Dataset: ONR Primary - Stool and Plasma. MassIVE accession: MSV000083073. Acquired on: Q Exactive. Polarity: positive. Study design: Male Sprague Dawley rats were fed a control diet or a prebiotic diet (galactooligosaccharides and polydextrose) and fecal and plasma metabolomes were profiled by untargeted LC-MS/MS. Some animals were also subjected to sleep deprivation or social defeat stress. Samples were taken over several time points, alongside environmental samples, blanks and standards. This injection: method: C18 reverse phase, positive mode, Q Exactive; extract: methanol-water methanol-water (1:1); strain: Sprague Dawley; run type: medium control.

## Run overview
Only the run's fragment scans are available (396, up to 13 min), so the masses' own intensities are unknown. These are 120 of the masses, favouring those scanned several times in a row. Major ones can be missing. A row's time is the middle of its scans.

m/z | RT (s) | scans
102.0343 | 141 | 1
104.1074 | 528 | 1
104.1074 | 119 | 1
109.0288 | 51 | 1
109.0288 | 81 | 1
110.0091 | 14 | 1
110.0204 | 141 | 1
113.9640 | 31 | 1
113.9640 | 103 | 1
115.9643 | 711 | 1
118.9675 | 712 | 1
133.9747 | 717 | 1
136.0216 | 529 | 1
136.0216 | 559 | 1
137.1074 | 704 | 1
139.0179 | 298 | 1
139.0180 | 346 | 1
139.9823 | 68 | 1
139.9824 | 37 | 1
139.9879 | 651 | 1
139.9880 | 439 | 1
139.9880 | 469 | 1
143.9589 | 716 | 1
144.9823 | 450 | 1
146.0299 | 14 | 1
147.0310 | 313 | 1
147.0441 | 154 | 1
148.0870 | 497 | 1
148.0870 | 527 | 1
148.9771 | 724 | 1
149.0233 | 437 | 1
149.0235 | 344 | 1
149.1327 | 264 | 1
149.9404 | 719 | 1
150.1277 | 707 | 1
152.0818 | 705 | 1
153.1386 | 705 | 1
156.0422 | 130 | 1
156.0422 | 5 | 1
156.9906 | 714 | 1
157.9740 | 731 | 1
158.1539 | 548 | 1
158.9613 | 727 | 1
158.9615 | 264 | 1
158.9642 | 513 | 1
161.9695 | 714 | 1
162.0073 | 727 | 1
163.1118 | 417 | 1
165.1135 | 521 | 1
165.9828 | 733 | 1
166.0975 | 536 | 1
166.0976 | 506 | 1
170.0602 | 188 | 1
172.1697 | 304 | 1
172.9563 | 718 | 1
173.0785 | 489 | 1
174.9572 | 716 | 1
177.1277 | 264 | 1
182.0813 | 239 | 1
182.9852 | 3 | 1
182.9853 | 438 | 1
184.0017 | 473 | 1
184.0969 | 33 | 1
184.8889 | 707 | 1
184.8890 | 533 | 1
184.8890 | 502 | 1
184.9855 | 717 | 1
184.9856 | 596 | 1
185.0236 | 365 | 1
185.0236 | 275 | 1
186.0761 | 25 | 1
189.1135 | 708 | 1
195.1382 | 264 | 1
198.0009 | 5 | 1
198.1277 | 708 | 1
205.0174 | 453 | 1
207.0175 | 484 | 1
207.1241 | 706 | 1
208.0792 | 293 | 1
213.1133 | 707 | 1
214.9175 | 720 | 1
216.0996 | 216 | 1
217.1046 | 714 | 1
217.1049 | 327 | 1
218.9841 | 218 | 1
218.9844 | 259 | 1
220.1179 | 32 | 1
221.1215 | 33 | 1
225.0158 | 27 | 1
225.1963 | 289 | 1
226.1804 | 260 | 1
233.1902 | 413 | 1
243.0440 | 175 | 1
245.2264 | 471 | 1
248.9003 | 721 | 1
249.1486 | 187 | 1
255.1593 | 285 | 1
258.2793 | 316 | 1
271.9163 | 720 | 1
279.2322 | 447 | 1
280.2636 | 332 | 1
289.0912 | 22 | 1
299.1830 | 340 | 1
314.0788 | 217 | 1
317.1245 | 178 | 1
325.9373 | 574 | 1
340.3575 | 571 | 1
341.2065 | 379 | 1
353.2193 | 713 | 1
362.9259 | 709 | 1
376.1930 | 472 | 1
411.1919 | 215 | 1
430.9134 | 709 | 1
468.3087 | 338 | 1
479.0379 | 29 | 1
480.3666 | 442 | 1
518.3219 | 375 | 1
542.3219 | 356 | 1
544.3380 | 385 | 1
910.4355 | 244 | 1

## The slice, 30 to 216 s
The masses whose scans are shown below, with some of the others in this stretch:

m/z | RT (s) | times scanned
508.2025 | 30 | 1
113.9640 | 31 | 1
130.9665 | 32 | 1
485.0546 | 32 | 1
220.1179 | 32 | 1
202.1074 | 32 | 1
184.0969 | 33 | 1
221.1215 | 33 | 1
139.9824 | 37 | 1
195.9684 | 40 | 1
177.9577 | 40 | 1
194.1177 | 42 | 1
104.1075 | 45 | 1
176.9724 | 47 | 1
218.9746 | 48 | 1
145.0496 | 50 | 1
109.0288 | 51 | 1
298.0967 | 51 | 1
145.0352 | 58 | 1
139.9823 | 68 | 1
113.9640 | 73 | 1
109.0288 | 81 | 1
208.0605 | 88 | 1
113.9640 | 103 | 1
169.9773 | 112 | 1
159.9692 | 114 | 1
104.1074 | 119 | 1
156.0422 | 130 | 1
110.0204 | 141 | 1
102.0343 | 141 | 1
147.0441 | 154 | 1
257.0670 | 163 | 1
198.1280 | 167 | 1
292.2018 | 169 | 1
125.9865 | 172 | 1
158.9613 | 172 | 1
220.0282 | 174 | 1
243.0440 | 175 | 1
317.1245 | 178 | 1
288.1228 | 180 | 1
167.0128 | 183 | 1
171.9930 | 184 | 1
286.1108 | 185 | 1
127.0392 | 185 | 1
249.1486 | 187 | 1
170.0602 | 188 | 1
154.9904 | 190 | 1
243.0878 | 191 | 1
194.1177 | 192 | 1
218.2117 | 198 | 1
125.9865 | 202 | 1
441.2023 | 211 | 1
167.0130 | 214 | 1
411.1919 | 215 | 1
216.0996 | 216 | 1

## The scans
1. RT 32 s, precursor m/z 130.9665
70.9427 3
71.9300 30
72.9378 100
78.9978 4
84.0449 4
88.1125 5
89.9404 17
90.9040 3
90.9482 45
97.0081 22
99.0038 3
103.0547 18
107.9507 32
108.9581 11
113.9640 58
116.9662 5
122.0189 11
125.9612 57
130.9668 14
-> Reads as inorganic or metal-containing ion. (p = 0.80)

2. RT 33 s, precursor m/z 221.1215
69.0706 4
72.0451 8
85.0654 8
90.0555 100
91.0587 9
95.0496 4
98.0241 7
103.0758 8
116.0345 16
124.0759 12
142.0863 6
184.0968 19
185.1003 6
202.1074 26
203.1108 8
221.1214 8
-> Likely pantothenic acid, CC(C)(CO)C(O)C(=O)NCCC(=O)O (C9H17NO5, [M+H]+). What was isolated is the M+1 isotope of that ion. (p = 0.81)

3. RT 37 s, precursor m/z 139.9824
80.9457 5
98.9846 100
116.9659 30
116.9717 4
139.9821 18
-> Reads as inorganic or metal-containing ion. (p = 0.80)

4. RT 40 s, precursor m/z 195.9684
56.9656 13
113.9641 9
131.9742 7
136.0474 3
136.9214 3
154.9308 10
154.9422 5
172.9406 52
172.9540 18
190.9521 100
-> Reads as inorganic or metal-containing ion. (p = 0.80)

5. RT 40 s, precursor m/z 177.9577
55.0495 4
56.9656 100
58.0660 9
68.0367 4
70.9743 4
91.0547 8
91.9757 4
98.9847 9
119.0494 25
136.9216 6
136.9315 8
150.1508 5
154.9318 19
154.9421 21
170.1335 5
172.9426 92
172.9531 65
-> Reads as inorganic or metal-containing ion. (p = 0.80)

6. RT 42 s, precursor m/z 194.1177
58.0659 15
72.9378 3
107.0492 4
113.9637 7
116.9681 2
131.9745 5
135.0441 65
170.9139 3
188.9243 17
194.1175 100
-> [M]+ of C11H16NO2; a weak lead is (4-carboxyphenyl)methyl-trimethylazanium, C[N+](C)(C)Cc1ccc(C(=O)O)cc1 or something close to it. (p = 0.51).
Structure candidates for C11H16NO2 [M]+, most likely first: 0.38 (4-carboxyphenyl)methyl-trimethylazanium, C[N+](C)(C)Cc1ccc(C(=O)O)cc1; 0.03 (3-carboxyphenyl)methyl-trimethylazanium, C[N+](C)(C)Cc1cccc(C(=O)O)c1; 0.59 other
Peak assignments: 194.1175 precursor; 135.0441 C8H7O2+ (loss of C3H9N); 107.0492 C7H7O+ (loss of C4H9NO); 58.0659 C3H8N+ (loss of C8H8O2)

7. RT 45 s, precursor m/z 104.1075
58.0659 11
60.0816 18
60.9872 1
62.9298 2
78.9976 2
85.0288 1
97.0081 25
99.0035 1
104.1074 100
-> The ion is C5H14NO+. (p = 1.00).
Peak assignments: 104.1074 precursor; 60.0816 C3H10N+ (loss of C2H4O); 58.0659 C3H8N+ (loss of C2H6O)

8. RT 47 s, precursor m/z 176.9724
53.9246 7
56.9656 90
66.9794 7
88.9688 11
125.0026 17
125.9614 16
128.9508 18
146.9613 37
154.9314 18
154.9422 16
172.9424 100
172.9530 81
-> Reads as inorganic or metal-containing ion. (p = 0.80)

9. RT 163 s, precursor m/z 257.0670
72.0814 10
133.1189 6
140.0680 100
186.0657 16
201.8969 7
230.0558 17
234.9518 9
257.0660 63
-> Losses from the precursor: HCN to 230.0558.

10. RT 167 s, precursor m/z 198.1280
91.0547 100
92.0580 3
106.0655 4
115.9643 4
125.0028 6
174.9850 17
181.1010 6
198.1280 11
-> The ion is C14H16N+. A better scan would help confirm this. (p = 0.98).
Peak assignments: 198.1280 precursor; 181.1010 C14H13+ (loss of NH3); 91.0547 C7H7+ (loss of C7H9N)

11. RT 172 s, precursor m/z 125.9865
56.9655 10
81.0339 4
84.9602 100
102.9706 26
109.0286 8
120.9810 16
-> Probably not a sample metabolite as such: calcium adduct ion, CaC3H4NO2+. (p = 0.65)

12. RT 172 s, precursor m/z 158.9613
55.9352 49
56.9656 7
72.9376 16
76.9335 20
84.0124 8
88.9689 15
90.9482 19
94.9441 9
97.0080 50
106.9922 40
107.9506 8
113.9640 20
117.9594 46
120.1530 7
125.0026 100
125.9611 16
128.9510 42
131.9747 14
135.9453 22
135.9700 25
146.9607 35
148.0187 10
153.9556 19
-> Reads as salt cluster ion. (p = 0.80)

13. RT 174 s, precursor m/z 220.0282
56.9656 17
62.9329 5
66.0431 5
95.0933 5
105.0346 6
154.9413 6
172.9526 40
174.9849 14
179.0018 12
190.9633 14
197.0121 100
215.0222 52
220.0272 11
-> Reads as metal adduct ion. (p = 0.87)

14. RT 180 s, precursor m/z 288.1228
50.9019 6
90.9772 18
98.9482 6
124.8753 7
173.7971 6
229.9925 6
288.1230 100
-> Best ion formula, uncertain: C16H18NO4+. Another ion of the same compound would help confirm this.

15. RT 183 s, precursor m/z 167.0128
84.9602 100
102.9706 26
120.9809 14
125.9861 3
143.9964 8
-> Reads as inorganic or metal-containing ion. (p = 0.80)

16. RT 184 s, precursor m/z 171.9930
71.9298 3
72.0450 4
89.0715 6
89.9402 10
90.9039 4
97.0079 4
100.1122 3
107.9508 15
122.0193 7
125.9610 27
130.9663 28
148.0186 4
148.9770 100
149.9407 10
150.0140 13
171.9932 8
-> Reads as inorganic or metal-containing ion. (p = 0.80)

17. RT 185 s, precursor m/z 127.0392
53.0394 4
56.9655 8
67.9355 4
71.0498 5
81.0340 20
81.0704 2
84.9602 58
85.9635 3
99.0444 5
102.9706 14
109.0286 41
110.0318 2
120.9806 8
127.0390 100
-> The ion is C6H7O3+.

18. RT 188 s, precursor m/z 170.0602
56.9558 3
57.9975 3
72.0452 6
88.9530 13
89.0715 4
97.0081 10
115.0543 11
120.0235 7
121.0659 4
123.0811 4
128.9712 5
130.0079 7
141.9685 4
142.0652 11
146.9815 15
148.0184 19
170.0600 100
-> Best ion formula, uncertain: C11H8NO+.

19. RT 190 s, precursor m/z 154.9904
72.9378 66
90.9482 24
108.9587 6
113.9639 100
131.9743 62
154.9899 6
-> Reads as inorganic or metal-containing ion. (p = 0.80)

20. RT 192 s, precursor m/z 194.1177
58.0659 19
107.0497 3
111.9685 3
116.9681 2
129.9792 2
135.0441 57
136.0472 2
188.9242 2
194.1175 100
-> [M]+ of C11H16NO2; best candidate, uncertain: (4-carboxyphenyl)methyl-trimethylazanium, C[N+](C)(C)Cc1ccc(C(=O)O)cc1. (p = 0.58).
Structure candidates for C11H16NO2 [M]+, most likely first: 0.58 (4-carboxyphenyl)methyl-trimethylazanium, C[N+](C)(C)Cc1ccc(C(=O)O)cc1; 0.06 (3-carboxyphenyl)methyl-trimethylazanium, C[N+](C)(C)Cc1cccc(C(=O)O)c1; 0.36 other
Peak assignments: 194.1175 precursor; 135.0441 C8H7O2+ (loss of C3H9N); 107.0497 C7H7O+ (loss of C4H9NO); 58.0659 C3H8N+ (loss of C8H8O2)

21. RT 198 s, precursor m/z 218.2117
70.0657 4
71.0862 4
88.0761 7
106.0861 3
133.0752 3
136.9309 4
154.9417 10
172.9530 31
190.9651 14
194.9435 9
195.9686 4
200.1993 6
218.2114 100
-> The ion is C12H28NO2+.

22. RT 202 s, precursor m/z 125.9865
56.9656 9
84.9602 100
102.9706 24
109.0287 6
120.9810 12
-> Probably not a sample metabolite as such: calcium adduct ion, CaC3H4NO2+. (p = 0.65)

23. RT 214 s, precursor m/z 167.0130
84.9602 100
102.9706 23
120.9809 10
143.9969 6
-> Reads as inorganic or metal-containing ion. (p = 0.80)

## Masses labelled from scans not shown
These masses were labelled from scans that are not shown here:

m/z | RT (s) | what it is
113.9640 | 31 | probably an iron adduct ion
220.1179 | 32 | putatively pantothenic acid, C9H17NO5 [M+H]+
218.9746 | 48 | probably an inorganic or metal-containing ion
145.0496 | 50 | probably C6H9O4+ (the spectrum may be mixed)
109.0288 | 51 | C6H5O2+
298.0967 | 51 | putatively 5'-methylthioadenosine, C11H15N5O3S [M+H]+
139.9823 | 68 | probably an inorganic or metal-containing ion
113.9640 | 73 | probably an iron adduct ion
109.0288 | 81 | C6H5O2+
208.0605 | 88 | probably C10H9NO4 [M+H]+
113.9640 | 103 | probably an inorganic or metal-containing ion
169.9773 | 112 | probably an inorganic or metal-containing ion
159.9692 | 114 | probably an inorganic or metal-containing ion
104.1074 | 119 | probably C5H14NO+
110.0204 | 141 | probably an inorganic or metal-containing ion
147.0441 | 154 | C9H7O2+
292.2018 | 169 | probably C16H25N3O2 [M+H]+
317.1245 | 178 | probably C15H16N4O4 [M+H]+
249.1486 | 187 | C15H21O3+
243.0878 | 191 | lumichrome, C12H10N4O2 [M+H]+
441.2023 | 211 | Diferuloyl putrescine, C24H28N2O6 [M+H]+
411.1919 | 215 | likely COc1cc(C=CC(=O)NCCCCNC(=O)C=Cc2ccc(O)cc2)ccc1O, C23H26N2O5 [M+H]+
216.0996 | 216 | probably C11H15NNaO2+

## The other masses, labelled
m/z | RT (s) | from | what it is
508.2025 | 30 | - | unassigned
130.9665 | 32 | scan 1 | probably an inorganic or metal-containing ion
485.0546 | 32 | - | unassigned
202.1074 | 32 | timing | probably [M+H-H2O]+ of the molecule that gives 220.1179 (putatively pantothenic acid)
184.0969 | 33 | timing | probably [M+H-2H2O]+ of the molecule that gives 220.1179 (putatively pantothenic acid)
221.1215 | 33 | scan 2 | perhaps an isotope peak of C9H18NO5+
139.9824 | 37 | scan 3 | probably an inorganic or metal-containing ion
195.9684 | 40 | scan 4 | probably an inorganic or metal-containing ion
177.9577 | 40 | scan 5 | probably an inorganic or metal-containing ion
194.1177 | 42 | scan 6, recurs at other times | tentatively (4-carboxyphenyl)methyl-trimethylazanium or an isomer, C11H16NO2 [M]+, usually a lab contaminant (perhaps background, or a peak's tail)
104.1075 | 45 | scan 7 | C5H14NO+
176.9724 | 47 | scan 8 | probably an inorganic or metal-containing ion
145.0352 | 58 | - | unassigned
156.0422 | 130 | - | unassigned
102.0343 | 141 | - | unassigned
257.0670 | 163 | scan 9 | unassigned
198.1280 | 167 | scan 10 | probably C14H16N+
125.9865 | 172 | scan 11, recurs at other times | probably a calcium adduct ion (perhaps background, or a peak's tail)
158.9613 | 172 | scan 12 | probably a salt cluster ion
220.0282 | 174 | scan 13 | probably a metal adduct ion
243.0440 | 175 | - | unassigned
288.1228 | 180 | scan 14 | tentatively C16H18NO4+
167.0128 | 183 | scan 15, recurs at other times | probably an inorganic or metal-containing ion (perhaps background, or a peak's tail)
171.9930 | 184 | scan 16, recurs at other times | probably an inorganic or metal-containing ion (perhaps background, or a peak's tail)
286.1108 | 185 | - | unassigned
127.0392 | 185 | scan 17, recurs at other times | probably C6H7O3+ (perhaps background, or a peak's tail)
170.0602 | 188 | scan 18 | tentatively C11H8NO+
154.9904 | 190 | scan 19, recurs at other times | probably an inorganic or metal-containing ion (perhaps background, or a peak's tail)
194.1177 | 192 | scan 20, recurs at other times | tentatively (4-carboxyphenyl)methyl-trimethylazanium, C11H16NO2 [M]+, usually a lab contaminant (perhaps background, or a peak's tail)
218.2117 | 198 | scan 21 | probably C12H28NO2+
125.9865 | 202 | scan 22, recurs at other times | probably a calcium adduct ion (perhaps background, or a peak's tail)
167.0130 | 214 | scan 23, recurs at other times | probably an inorganic or metal-containing ion (perhaps background, or a peak's tail)

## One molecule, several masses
- At 32 s, 3 masses probably come from one molecule, putatively pantothenic acid (C9H17NO5): 220.1179 [M+H]+, 202.1074 [M+H-H2O]+ and 184.0969 [M+H-2H2O]+.